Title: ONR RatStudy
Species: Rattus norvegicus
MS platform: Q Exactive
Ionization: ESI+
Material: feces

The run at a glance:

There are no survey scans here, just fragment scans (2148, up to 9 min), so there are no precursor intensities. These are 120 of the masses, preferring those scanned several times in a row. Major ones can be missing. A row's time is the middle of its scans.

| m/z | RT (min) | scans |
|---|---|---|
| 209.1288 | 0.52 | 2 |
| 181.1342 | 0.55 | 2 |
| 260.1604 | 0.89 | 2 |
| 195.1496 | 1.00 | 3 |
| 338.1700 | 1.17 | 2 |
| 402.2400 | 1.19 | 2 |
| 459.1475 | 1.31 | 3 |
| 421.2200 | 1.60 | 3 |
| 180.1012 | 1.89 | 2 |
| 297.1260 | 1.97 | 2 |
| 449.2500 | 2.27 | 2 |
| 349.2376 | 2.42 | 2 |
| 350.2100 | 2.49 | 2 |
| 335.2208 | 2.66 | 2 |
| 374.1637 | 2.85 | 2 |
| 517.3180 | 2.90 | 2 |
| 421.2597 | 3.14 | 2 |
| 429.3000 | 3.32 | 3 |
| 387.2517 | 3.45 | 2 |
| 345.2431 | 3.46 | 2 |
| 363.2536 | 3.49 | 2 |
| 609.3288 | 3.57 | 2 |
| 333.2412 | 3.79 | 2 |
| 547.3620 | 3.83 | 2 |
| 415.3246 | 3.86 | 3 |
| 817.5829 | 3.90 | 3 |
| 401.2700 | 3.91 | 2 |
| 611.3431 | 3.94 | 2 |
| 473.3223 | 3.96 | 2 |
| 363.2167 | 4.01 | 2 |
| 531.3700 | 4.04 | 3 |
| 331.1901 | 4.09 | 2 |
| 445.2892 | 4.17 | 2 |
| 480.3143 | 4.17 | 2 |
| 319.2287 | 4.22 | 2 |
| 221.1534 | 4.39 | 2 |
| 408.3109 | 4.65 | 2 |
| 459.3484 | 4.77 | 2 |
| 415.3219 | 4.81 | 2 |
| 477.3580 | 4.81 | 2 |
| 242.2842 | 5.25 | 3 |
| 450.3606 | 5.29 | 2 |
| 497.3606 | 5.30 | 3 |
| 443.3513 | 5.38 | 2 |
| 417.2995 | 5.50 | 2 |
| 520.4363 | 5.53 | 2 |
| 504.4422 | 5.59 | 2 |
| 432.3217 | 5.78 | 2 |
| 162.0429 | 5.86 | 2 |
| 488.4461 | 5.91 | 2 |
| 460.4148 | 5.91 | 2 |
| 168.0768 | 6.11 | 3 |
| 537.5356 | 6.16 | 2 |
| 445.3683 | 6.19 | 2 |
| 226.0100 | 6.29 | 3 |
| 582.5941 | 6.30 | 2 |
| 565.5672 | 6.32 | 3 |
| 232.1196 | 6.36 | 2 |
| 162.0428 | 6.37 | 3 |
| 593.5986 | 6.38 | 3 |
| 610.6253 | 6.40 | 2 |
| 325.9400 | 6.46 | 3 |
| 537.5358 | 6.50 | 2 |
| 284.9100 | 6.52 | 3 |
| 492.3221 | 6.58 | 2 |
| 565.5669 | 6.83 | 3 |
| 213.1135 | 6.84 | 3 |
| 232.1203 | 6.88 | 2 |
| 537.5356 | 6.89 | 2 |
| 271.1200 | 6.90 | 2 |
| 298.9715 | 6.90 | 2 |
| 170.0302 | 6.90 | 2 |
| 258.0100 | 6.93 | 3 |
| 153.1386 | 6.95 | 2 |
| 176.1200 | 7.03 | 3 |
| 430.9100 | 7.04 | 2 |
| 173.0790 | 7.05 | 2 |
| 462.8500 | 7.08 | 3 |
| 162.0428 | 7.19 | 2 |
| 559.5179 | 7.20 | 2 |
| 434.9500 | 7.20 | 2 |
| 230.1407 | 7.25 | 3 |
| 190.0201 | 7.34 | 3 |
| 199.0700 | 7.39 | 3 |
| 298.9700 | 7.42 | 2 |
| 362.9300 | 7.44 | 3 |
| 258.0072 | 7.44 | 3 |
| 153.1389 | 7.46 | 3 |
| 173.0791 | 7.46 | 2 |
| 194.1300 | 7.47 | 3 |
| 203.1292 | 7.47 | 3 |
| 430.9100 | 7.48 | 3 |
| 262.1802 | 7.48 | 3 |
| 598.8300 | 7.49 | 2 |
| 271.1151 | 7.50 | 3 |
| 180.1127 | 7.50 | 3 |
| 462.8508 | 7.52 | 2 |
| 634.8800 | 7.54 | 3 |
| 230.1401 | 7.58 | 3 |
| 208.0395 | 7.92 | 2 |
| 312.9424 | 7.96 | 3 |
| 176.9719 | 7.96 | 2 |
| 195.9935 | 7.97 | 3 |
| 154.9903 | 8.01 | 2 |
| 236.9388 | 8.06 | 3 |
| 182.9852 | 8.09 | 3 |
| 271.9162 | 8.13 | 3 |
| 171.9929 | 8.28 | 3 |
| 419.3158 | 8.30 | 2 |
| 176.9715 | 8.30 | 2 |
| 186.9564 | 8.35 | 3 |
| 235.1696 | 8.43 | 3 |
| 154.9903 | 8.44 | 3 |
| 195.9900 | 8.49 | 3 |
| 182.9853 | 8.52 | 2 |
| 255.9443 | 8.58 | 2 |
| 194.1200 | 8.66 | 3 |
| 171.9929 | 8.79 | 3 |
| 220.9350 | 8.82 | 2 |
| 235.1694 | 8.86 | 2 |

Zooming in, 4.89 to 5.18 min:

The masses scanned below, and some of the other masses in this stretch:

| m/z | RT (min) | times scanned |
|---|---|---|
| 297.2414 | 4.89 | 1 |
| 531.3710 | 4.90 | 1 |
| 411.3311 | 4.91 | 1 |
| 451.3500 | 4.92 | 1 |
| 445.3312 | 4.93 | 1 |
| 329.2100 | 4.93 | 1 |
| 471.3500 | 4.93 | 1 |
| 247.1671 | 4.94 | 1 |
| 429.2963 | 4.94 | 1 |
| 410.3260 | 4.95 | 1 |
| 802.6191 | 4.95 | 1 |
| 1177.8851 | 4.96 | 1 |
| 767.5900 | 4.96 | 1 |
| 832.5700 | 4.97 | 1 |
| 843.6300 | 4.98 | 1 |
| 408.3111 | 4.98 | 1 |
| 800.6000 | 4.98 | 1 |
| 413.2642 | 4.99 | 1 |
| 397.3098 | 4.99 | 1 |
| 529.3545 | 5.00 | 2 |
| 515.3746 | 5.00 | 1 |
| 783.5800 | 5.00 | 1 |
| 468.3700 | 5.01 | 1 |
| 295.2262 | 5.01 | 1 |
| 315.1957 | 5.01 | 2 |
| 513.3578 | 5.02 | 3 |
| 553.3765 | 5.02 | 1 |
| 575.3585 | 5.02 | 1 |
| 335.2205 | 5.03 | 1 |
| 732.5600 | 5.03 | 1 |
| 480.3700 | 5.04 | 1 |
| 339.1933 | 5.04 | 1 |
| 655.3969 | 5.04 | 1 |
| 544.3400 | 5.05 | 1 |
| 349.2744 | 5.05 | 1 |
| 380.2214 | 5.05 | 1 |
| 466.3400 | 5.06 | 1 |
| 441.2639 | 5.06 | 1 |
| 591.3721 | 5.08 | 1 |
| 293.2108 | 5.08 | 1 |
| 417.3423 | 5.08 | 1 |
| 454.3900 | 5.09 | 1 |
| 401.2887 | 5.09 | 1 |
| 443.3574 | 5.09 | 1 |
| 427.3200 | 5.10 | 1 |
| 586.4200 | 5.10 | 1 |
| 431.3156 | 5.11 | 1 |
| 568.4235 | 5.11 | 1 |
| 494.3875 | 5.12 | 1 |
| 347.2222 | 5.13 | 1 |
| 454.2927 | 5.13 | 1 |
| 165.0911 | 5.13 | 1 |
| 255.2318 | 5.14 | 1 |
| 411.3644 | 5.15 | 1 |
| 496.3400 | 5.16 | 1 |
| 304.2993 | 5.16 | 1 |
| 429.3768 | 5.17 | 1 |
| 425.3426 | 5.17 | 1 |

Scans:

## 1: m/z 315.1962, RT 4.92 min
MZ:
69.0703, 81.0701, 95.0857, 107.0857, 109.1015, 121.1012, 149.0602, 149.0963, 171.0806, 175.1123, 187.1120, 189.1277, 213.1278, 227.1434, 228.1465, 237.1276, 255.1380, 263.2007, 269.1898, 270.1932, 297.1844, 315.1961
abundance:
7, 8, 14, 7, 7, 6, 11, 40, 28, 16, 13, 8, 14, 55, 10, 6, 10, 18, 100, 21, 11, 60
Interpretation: Tentatively CC(C)c1ccc2c(c1)C(=O)CC1C(C)(C(=O)O)CCCC21C or a related isomer (C20H26O3, [M+H]+). Estimated probability 0.67.
Annotated peaks:
  315.1961: C20H27O3+ precursor
  297.1844: C20H25O2+
  269.1898: C19H25O+
  255.1380: C17H19O2+
  237.1276: C17H17O+
  227.1434: C16H19O+
  213.1278: C15H17O+
  189.1277: C13H17O+
  187.1120: C13H15O+
  175.1123: C12H15O+
  171.0806: C12H11O+
  149.0963: C10H13O+
  149.0602: C9H9O2+
  121.1012: C9H13+
  109.1015: C8H13+
  107.0857: C8H11+
  95.0857: C7H11+
  81.0701: C6H9+
  69.0703: C5H9+
Ranked candidates for C20H26O3 [M+H]+:
  CC(C)c1ccc2c(c1)C(=O)CC1C(C)(C(=O)O)CCCC21C, p=0.49
  CC(C)c1cc2c(cc1O)C1(C)CCCC3(C)C(=O)OC(C2)C31, p=0.06
  CC(C)c1cc2c(cc1O)C13CCCC(C)(COC1=O)C3CC2, p=0.04
  something else, p=0.41

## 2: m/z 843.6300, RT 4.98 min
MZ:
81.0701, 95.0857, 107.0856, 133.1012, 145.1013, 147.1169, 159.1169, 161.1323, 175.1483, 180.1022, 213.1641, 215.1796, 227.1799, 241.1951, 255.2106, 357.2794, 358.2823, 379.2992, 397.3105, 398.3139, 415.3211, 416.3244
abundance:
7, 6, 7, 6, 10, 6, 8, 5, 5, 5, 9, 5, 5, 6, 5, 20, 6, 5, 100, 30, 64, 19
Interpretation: Ion formula probably C56H84NaO4+. This ion alone may not settle the call. Estimated probability 0.62.
Annotated peaks:
  357.2794: C24H37O2+
  255.2106: C19H27+
  241.1951: C18H25+
  227.1799: C17H23+
  215.1796: C16H23+
  213.1641: C16H21+
  175.1483: C13H19+
  161.1323: C12H17+
  159.1169: C12H15+
  147.1169: C11H15+
  145.1013: C11H13+
  133.1012: C10H13+
  107.0856: C8H11+
  95.0857: C7H11+
  81.0701: C6H9+

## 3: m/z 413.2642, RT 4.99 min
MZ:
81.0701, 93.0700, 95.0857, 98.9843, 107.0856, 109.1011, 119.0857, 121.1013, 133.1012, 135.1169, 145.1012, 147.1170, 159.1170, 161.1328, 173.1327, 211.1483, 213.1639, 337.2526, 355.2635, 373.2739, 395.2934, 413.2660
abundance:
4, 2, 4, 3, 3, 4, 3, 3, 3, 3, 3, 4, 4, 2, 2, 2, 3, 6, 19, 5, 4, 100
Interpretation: Ion C24H38NaO4+, likely [M+Na]+ of C24H38O4; structure open. Estimated probability 0.97.
Annotated peaks:
  413.2660: C24H38NaO4+ precursor
  355.2635: C24H35O2+
  213.1639: C16H21+
  211.1483: C16H19+
  173.1327: C13H17+
  161.1328: C12H17+
  159.1170: C12H15+
  147.1170: C11H15+
  145.1012: C11H13+
  135.1169: C10H15+
  133.1012: C10H13+
  121.1013: C9H13+
  119.0857: C9H11+
  109.1011: C8H13+
  107.0856: C8H11+
  95.0857: C7H11+
  93.0700: C7H9+
  81.0701: C6H9+
Ranked candidates for C24H38O4 [M+Na]+:
  Apocholic acid, CC(CCC(=O)O)C1CCC2=C3CCC4CC(O)CCC4(C)C3CC(O)C21C, p=0.21
  3a,7k-chenodeoxy-cholic-acid, CC(CCC(=O)O)C1CCC2C3C(=O)CC4CC(O)CCC4(C)C3CCC12C, p=0.19
  6beta-Hydroxy-3-oxo-5beta-cholan-24-oic Acid, CC(CCC(=O)O)C1CCC2C3CC(O)C4CC(=O)CCC4(C)C3CCC12C, p=0.06
  3beta-Hydroxy-11-oxo-5beta-cholan-24-oic Acid, CC(CCC(=O)O)C1CCC2C3CCC4CC(O)CCC4(C)C3C(=O)CC12C, p=0.06
  something else, p=0.48

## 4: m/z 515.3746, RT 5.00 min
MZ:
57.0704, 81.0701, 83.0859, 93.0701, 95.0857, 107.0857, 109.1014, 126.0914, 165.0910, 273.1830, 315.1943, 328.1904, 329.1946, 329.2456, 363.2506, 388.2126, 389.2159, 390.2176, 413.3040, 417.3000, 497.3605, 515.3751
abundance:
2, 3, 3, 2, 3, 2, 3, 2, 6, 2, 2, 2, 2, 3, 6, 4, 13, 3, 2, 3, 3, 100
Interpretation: Ion formula probably C32H51O5+. Estimated probability 0.53.
Annotated peaks:
  515.3751: C32H51O5+ precursor
  497.3605: C32H49O4+
  417.3000: C26H41O4+
  413.3040: C27H41O3+
  315.1943: C20H27O3+
  165.0910: C10H13O2+
  109.1014: C8H13+
  107.0857: C8H11+
  95.0857: C7H11+
  93.0701: C7H9+
  83.0859: C6H11+
  81.0701: C6H9+
  57.0704: C4H9+

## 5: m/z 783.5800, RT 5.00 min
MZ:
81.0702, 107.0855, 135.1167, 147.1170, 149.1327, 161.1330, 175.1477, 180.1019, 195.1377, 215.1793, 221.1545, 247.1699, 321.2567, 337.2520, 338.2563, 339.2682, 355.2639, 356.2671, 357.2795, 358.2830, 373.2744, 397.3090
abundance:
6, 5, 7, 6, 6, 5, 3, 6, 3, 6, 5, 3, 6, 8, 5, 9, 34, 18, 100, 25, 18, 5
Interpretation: Tentatively CC(CCC(=O)O)C1CCC2C3C(O)CC4CC(OC(=O)CCC(C)C5CCC6C7C(O)CC8CC(O)CCC8(C)C7CC(O)C56C)CCC4(C)C3CCC12C or a related isomer (C48H78O8, [M+H]+). Estimated probability 0.51.
Annotated peaks:
  397.3090: C27H41O2+
  373.2744: C24H37O3+
  357.2795: C24H37O2+
  355.2639: C24H35O2+
  339.2682: C24H35O+
  337.2520: C24H33O+
  321.2567: C24H33+
  221.1545: C14H21O2+
  215.1793: C16H23+
  161.1330: C12H17+
  149.1327: C11H17+
  147.1170: C11H15+
  135.1167: C10H15+
  107.0855: C8H11+
  81.0702: C6H9+
Ranked candidates for C48H78O8 [M+H]+:
  CC(CCC(=O)O)C1CCC2C3C(O)CC4CC(OC(=O)CCC(C)C5CCC6C7C(O)CC8CC(O)CCC8(C)C7CC(O)C56C)CCC4(C)C3CCC12C, p=0.38
  CC(CCC(=O)OC1CCC2(C)C(C1)CC(O)C1C2CC(O)C2(C)C(C(C)CCC(=O)O)CCC12)C1CCC2C3CCC4CC(O)CCC4(C)C3CC(O)C12C, p=0.10
  CC(CCC(=O)OC1CCC2(C)C(C1)CC(O)C1C2CC(O)C2(C)C(C(C)CCC(=O)O)CCC12)C1CCC2C3C(O)CC4CC(O)CCC4(C)C3CCC12C, p=0.07
  something else, p=0.45

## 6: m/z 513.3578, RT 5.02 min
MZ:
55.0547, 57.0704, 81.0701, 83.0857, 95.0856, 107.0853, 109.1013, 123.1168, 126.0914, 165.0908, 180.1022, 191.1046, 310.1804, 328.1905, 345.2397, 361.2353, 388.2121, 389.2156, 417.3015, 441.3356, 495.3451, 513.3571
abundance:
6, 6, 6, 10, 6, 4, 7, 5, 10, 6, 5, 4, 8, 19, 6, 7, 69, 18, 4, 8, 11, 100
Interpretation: Ion formula probably C32H49O5+. This scan alone may not settle the call. Some main peaks are unassigned, so the spectrum may be mixed.

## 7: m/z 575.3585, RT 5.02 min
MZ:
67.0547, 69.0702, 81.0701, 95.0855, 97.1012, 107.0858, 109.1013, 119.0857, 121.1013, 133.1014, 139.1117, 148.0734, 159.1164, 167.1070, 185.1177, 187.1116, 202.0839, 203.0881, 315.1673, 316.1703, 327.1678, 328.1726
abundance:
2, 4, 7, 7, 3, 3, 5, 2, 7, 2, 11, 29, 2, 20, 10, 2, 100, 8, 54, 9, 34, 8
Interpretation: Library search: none. No formula scored well. Low-mass fragments fit 121.1013 C9H13+, 109.1013 C8H13+, 95.0855 C7H11+, 81.0701 C6H9+.

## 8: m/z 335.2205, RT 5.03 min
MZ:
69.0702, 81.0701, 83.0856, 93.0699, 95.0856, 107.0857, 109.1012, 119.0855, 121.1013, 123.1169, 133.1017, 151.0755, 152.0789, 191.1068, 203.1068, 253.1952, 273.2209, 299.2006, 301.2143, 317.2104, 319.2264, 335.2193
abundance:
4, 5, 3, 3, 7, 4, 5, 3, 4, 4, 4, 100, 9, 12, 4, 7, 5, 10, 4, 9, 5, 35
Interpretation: Tentatively 7'-Carboxy-gamma-chromanol, Cc1c(O)cc2c(c1C)OC(C)(CCCC(C)CCC(=O)O)CC2 (C20H30O4, [M+H]+). Estimated probability 0.52.
Annotated peaks:
  335.2193: C20H31O4+ precursor
  317.2104: C20H29O3+
  299.2006: C20H27O2+
  273.2209: C19H29O+
  253.1952: C19H25+
  191.1068: C12H15O2+
  151.0755: C9H11O2+
  133.1017: C10H13+
  123.1169: C9H15+
  121.1013: C9H13+
  109.1012: C8H13+
  95.0856: C7H11+
  81.0701: C6H9+
  69.0702: C5H9+
Ranked candidates for C20H30O4 [M+H]+:
  7'-Carboxy-gamma-chromanol, Cc1c(O)cc2c(c1C)OC(C)(CCCC(C)CCC(=O)O)CC2, p=0.52
  CC(=O)C(C)CCCC(C)(O)CCC1=C(C)C(=O)C(C)=C(C)C1=O, p=0.03
  something else, p=0.45

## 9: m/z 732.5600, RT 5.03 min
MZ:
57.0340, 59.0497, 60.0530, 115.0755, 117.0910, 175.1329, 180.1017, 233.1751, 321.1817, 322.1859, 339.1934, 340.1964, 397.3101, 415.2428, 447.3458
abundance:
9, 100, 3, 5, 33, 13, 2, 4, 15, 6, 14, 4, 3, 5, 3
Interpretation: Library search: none. No formula scored well. Low-mass fragments fit 59.0497 C3H7O+, 57.0340 C3H5O+.

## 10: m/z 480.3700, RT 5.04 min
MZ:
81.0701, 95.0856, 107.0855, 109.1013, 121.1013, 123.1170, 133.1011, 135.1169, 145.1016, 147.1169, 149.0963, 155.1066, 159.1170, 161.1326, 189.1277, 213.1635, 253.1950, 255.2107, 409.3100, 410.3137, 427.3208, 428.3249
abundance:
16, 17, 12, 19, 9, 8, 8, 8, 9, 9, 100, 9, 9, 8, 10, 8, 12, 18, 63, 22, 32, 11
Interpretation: Ion formula probably C28H50NO5+. This scan alone may not settle the call. Estimated probability 0.83.
Annotated peaks:
  427.3208: C28H43O3+
  409.3100: C28H41O2+
  255.2107: C19H27+
  253.1950: C19H25+
  213.1635: C16H21+
  189.1277: C13H17O+
  161.1326: C12H17+
  159.1170: C12H15+
  155.1066: C9H15O2+
  149.0963: C10H13O+
  147.1169: C11H15+
  145.1016: C11H13+
  135.1169: C10H15+
  133.1011: C10H13+
  123.1170: C9H15+
  121.1013: C9H13+
  109.1013: C8H13+
  107.0855: C8H11+
  95.0856: C7H11+
  81.0701: C6H9+

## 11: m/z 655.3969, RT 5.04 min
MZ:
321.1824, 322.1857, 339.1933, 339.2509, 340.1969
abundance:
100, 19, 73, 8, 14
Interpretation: Ion formula probably C40H56NaO6+. Estimated probability 0.75.
Annotated peaks:
  339.2509: C18H36NaO4+
  339.1933: C20H28NaO3+
  321.1824: C20H26NaO2+

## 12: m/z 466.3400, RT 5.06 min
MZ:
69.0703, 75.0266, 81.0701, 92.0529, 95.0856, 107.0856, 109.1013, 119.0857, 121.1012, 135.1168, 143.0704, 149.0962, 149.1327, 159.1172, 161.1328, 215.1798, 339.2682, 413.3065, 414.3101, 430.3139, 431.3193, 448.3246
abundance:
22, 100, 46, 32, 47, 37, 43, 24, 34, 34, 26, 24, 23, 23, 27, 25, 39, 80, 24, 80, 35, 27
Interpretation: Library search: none. No formula scored well. Low-mass fragments fit 161.1328 C12H17+, 159.1172 C12H15+, 149.1327 C11H17+, 135.1168 C10H15+, 121.1012 C9H13+, 119.0857 C9H11+, 109.1013 C8H13+, 107.0856 C8H11+, 95.0856 C7H11+, 81.0701 C6H9+, 69.0703 C5H9+.

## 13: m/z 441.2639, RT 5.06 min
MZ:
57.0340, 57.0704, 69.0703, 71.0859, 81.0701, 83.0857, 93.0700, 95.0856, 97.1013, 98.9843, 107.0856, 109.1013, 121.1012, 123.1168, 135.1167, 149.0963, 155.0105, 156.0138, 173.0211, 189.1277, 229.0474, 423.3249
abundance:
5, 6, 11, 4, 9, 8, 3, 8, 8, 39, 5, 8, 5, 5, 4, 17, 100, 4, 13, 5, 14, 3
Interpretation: A weak lead: LPG O-14:1, C20H41O8P, [M+H]+. Estimated probability 0.62.
Annotated peaks:
  229.0474: C6H14O7P+
  189.1277: C13H17O+
  173.0211: C3H10O6P+
  155.0105: C3H8O5P+
  149.0963: C10H13O+
  123.1168: C9H15+
  121.1012: C9H13+
  109.1013: C8H13+
  107.0856: C8H11+
  98.9843: H4O4P+
  97.1013: C7H13+
  95.0856: C7H11+
  83.0857: C6H11+
  81.0701: C6H9+
  71.0859: C5H11+
  69.0703: C5H9+
  57.0704: C4H9+
  57.0340: C3H5O+

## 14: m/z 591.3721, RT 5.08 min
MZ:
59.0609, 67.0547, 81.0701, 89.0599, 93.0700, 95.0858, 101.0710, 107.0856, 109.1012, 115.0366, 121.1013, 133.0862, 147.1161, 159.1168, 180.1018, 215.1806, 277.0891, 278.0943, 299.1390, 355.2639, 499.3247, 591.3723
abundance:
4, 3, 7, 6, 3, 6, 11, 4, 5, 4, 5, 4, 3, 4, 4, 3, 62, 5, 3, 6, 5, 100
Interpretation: Ion C28H56NaO11+, likely [M+Na]+ of C28H56O11; structure open. This ion alone may not settle the call. Estimated probability 0.71.
Annotated peaks:
  591.3723: C28H56NaO11+ precursor
  277.0891: C9H18NaO8+
  215.1806: C16H23+
  159.1168: C12H15+
  147.1161: C11H15+
  133.0862: C6H13O3+
  121.1013: C9H13+
  115.0366: C3H8NaO3+
  109.1012: C8H13+
  107.0856: C8H11+
  95.0858: C7H11+
  93.0700: C7H9+
  89.0599: C4H9O2+
  81.0701: C6H9+
  67.0547: C5H7+

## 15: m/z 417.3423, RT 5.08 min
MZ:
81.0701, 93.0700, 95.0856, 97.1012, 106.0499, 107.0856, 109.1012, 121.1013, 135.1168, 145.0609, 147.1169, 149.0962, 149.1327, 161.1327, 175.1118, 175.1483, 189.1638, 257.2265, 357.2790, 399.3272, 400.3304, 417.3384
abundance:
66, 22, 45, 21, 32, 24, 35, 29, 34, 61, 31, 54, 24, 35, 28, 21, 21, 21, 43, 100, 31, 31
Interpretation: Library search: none. No formula scored well. Low-mass fragments fit 161.1327 C12H17+, 149.1327 C11H17+, 147.1169 C11H15+, 145.0609 C5H9N2O3+, 135.1168 C10H15+, 121.1013 C9H13+, 109.1012 C8H13+, 107.0856 C8H11+, 106.0499 C3H8NO3+, 97.1012 C7H13+, 95.0856 C7H11+, 93.0700 C7H9+, 81.0701 C6H9+.

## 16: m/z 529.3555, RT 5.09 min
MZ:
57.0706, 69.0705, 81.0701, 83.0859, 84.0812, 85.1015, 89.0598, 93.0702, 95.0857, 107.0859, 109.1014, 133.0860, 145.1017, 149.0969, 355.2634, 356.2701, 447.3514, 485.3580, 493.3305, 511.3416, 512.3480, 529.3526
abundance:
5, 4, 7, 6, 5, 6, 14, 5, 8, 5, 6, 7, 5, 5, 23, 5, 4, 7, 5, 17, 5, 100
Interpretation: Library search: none. No formula scored well. Low-mass fragments fit 149.0969 C10H13O+, 145.1017 C11H13+, 109.1014 C8H13+, 107.0859 C8H11+, 95.0857 C7H11+, 93.0702 C7H9+, 89.0598 C4H9O2+, 85.1015 C6H13+, 84.0812 C5H10N+, 83.0859 C6H11+, 81.0701 C6H9+, 69.0705 C5H9+, 57.0706 C4H9+.

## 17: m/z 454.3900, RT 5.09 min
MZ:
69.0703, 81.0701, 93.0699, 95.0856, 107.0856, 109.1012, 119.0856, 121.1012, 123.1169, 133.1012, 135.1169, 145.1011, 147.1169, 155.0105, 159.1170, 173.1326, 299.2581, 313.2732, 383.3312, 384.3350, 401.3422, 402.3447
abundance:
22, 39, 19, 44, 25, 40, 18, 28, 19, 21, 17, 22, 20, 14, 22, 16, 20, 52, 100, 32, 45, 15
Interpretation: Tentatively 5beta-cholestane-3alpha,7alpha,12alpha,26-tetrol, CC(CO)CCCC(C)C1CCC2C3C(O)CC4CC(O)CCC4(C)C3CC(O)C12C or a related isomer (C27H48O4, [M+NH4]+). Estimated probability 0.58.
Annotated peaks:
  401.3422: C27H45O2+
  383.3312: C27H43O+
  313.2732: C19H37O3+
  299.2581: C18H35O3+
  173.1326: C13H17+
  159.1170: C12H15+
  147.1169: C11H15+
  145.1011: C11H13+
  135.1169: C10H15+
  133.1012: C10H13+
  123.1169: C9H15+
  121.1012: C9H13+
  119.0856: C9H11+
  109.1012: C8H13+
  107.0856: C8H11+
  95.0856: C7H11+
  93.0699: C7H9+
  81.0701: C6H9+
  69.0703: C5H9+
Ranked candidates for C27H48O4 [M+NH4]+:
  5beta-cholestane-3alpha,7alpha,12alpha,26-tetrol, CC(CO)CCCC(C)C1CCC2C3C(O)CC4CC(O)CCC4(C)C3CC(O)C12C, p=0.11
  something else, p=0.89

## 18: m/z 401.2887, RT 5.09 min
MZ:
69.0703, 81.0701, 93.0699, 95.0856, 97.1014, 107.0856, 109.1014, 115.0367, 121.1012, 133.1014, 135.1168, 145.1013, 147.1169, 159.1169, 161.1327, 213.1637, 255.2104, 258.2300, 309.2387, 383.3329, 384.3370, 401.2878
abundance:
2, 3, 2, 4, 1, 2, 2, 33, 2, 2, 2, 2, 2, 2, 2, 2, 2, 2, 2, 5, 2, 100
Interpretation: Ion C20H42NaO6+, likely [M+Na]+ of C20H42O6; structure open. This scan alone may not settle the call. Estimated probability 0.79.
Annotated peaks:
  401.2878: C20H42NaO6+ precursor
  309.2387: C17H34NaO3+
  213.1637: C16H21+
  161.1327: C12H17+
  159.1169: C12H15+
  147.1169: C11H15+
  145.1013: C11H13+
  135.1168: C10H15+
  133.1014: C10H13+
  121.1012: C9H13+
  115.0367: C3H8NaO3+
  109.1014: C8H13+
  107.0856: C8H11+
  97.1014: C7H13+
  95.0856: C7H11+
  93.0699: C7H9+
  81.0701: C6H9+
  69.0703: C5H9+

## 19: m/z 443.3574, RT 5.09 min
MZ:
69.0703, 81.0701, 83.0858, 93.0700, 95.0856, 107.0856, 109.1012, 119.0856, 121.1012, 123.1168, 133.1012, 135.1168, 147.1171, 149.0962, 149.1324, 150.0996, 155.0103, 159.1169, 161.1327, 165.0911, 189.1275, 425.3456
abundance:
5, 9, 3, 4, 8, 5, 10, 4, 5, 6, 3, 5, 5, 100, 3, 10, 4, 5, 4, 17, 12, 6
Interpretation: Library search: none. Candidate ion formulas, none certain: C26H51O3S+ 0.10; C23H47N4O4+ 0.09. Low-mass fragments fit 123.1168 C9H15+, 121.1012 C9H13+, 109.1012 C8H13+, 95.0856 C7H11+, 81.0701 C6H9+, 69.0703 C5H9+.

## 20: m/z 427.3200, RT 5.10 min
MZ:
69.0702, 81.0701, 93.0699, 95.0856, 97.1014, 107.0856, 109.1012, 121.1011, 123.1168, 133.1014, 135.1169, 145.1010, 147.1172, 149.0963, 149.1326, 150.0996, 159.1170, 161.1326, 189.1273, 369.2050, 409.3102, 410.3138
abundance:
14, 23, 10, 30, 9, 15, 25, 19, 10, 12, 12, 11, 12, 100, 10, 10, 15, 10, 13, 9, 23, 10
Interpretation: Ion formula C28H43O3+; adduct and structure open. Estimated probability 1.00.
Annotated peaks:
  409.3102: C28H41O2+
  189.1273: C13H17O+
  161.1326: C12H17+
  159.1170: C12H15+
  149.1326: C11H17+
  149.0963: C10H13O+
  147.1172: C11H15+
  145.1010: C11H13+
  135.1169: C10H15+
  133.1014: C10H13+
  123.1168: C9H15+
  121.1011: C9H13+
  109.1012: C8H13+
  107.0856: C8H11+
  97.1014: C7H13+
  95.0856: C7H11+
  93.0699: C7H9+
  81.0701: C6H9+
  69.0702: C5H9+

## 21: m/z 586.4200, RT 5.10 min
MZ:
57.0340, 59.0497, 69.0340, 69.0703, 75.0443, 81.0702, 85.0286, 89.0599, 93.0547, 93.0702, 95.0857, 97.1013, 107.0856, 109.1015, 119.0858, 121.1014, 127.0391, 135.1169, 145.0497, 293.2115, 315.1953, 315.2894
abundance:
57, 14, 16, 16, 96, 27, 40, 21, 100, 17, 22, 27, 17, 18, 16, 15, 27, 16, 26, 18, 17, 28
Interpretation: Comes out with scan 14, and together they fit one molecule, C28H56O11, as [M+Na]+ there and [M+NH4]+ here. That would make the ion C28H60NO11+.
Annotated peaks:
  315.2894: C19H39O3+
  315.1953: C20H27O3+
  293.2115: C18H29O3+
  145.0497: C6H9O4+
  135.1169: C10H15+
  127.0391: C6H7O3+
  121.1014: C9H13+
  119.0858: C9H11+
  109.1015: C8H13+
  107.0856: C8H11+
  97.1013: C7H13+
  95.0857: C7H11+
  93.0702: C7H9+
  93.0547: C3H9O3+
  89.0599: C4H9O2+
  85.0286: C4H5O2+
  81.0702: C6H9+
  75.0443: C3H7O2+
  69.0703: C5H9+
  69.0340: C4H5O+
  59.0497: C3H7O+
  57.0340: C3H5O+

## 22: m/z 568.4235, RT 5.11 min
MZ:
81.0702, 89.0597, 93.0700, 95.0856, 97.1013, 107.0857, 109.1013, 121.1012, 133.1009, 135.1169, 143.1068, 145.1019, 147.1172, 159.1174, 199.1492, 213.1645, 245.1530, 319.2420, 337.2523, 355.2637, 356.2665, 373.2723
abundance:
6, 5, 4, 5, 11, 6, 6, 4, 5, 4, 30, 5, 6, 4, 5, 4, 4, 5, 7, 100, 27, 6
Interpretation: Ion C32H58NO7+, likely [M+NH4]+ of C32H54O7; structure open. Some main peaks are unassigned, so the spectrum may be mixed.

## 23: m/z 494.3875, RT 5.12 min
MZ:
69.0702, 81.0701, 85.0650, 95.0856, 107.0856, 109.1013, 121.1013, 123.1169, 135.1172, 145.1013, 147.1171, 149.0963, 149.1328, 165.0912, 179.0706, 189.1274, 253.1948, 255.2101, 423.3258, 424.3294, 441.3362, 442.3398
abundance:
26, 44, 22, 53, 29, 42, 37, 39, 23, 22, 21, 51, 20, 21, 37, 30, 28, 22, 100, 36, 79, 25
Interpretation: Ion formula probably C29H52NO5+. This ion alone may not settle the call. Estimated probability 0.73.
Annotated peaks:
  441.3362: C29H45O3+
  423.3258: C29H43O2+
  255.2101: C19H27+
  253.1948: C19H25+
  189.1274: C13H17O+
  179.0706: C10H11O3+
  165.0912: C10H13O2+
  149.1328: C11H17+
  149.0963: C10H13O+
  147.1171: C11H15+
  145.1013: C11H13+
  135.1172: C10H15+
  123.1169: C9H15+
  121.1013: C9H13+
  109.1013: C8H13+
  107.0856: C8H11+
  95.0856: C7H11+
  85.0650: C5H9O+
  81.0701: C6H9+
  69.0702: C5H9+

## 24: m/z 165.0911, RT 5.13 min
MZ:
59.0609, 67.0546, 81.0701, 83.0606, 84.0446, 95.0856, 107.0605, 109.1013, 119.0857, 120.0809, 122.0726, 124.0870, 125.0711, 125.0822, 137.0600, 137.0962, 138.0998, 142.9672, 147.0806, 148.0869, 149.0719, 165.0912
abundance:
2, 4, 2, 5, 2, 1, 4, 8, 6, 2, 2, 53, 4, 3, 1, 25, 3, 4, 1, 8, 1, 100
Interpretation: Ion C10H13O2+, likely [M+H]+ of C10H12O2; structure open.

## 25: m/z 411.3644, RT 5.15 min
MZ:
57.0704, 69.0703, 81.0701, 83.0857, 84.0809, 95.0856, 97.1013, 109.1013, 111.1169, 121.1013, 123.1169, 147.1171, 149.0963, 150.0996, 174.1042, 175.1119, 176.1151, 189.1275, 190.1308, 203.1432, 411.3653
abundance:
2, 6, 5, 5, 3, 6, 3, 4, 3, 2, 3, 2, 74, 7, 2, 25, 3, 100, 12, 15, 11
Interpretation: Tentatively CC(C)=CCCC(C)CCCC(C)=CCCC1(C)CCc2cc(C)c(C)c(C)c2O1 or a related isomer (C29H46O, [M+H]+). Estimated probability 0.51.
Annotated peaks:
  411.3653: C29H47O+ precursor
  203.1432: C14H19O+
  189.1275: C13H17O+
  175.1119: C12H15O+
  149.0963: C10H13O+
  95.0856: C7H11+
  83.0857: C6H11+
  81.0701: C6H9+
  69.0703: C5H9+
Ranked candidates:
  CC(C)=CCCC(C)CCCC(C)=CCCC1(C)CCc2cc(C)c(C)c(C)c2O1 as [M+H]+, p=0.09
  CC(C)=CCCC(C)CCCC(C)CCCC1(C)CCc2c(C)c(O)c(C)c(C)c2O1 as [M+H-H2O]+, p=0.06
  CC(C)=CCCC(C)CCCC(C)=CCCC1(C)CCc2c(C)cc(C)c(C)c2O1 as [M+H]+ (in silico), p=0.03
  something else, p=0.82

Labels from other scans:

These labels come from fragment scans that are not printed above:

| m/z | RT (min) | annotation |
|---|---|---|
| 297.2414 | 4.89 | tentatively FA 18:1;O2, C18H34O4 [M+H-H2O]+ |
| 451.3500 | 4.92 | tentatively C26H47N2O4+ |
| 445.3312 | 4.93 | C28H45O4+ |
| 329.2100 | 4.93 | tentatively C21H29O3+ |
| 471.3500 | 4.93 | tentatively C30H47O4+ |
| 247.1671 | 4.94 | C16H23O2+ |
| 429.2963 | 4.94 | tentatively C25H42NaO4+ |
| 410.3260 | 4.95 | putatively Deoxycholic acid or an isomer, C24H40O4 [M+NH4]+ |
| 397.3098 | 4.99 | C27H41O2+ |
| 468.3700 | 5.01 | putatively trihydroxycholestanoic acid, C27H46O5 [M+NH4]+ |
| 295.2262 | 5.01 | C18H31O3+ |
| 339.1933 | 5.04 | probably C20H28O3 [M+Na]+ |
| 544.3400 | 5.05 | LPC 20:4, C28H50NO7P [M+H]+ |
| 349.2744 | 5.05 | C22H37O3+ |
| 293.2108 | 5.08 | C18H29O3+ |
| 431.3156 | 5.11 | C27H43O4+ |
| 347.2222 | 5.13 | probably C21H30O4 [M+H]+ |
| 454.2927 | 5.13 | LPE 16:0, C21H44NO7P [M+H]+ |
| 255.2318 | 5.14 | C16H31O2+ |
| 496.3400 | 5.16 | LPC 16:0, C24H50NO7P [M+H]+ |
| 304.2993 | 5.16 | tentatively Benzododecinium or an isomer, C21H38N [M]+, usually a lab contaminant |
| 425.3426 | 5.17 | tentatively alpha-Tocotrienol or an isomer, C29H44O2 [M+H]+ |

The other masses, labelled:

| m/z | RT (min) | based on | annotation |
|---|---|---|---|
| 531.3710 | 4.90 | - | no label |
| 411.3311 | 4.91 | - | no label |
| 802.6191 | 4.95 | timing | probably [2M+NH4]+ of the molecule that gives 410.3260 (putatively Deoxycholic acid or an isomer) |
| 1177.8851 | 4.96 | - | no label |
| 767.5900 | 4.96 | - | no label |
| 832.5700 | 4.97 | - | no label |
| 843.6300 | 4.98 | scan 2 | tentatively C56H84NaO4+ |
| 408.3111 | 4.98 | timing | probably [M+NH4]+ of the molecule that gives 413.2642 (C24H38O4) |
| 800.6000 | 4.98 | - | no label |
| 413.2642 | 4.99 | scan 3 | probably C24H38O4 [M+Na]+ |
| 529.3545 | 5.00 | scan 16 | no label |
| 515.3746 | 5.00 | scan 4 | tentatively C32H51O5+ |
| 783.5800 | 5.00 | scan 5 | tentatively CC(CCC(=O)O)C1CCC2C3C(O)CC4CC(OC(=O)CCC(C)C5CCC6C7C(O)CC8CC(O)CCC8(C)C7CC(O)C56C)CCC4(C)C3CCC12C or an isomer, C48H78O8 [M+H]+ |
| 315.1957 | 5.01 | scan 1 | tentatively CC(C)c1ccc2c(c1)C(=O)CC1C(C)(C(=O)O)CCCC21C or an isomer, C20H26O3 [M+H]+ |
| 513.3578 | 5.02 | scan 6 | tentatively C32H49O5+ (the spectrum may be mixed) |
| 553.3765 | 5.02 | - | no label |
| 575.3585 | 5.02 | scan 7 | no label |
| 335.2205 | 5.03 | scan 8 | tentatively 7'-Carboxy-gamma-chromanol, C20H30O4 [M+H]+ |
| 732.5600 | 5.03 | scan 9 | no label |
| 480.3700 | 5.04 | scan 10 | tentatively C28H50NO5+ |
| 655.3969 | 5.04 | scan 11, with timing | probably [2M+Na]+ of the molecule that gives 339.1933 (C20H28O3) |
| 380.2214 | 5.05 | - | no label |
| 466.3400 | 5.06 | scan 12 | no label |
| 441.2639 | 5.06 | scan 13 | tentatively LPG O-14:1, C20H41O8P [M+H]+ |
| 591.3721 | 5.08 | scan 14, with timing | probably [M+Na]+ of the molecule that gives 586.4200 (C28H56O11) |
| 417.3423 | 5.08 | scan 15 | no label |
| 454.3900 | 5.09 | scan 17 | tentatively 5beta-cholestane-3alpha,7alpha,12alpha,26-tetrol or an isomer, C27H48O4 [M+NH4]+ |
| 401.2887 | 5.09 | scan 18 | probably C20H42O6 [M+Na]+ |
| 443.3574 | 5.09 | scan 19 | no label |
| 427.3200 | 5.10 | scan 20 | C28H43O3+ |
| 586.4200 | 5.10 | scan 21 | probably C28H56O11 [M+NH4]+ |
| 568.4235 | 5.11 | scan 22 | probably C32H54O7 [M+NH4]+ (the spectrum may be mixed) |
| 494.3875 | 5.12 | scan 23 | tentatively C29H52NO5+ |
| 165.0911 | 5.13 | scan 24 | probably C10H12O2 [M+H]+ |
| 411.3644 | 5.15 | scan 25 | tentatively CC(C)=CCCC(C)CCCC(C)=CCCC1(C)CCc2cc(C)c(C)c(C)c2O1 or an isomer, C29H46O [M+H]+ |
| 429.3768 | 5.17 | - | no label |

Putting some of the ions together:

- At 4.95 min, 2 masses probably come from one molecule, putatively Deoxycholic acid or an isomer (C24H40O4): 410.3260 [M+NH4]+ and 802.6191 [2M+NH4]+.
- At 4.99 min, 2 masses probably come from one molecule, C24H38O4: 413.2642 [M+Na]+ and 408.3111 [M+NH4]+.
- At 5.04 min, 2 masses probably come from one molecule, C20H28O3: 339.1933 [M+Na]+ and 655.3969 [2M+Na]+.
- At 5.10 min, 2 masses probably come from one molecule, C28H56O11: 586.4200 [M+NH4]+ and 591.3721 [M+Na]+.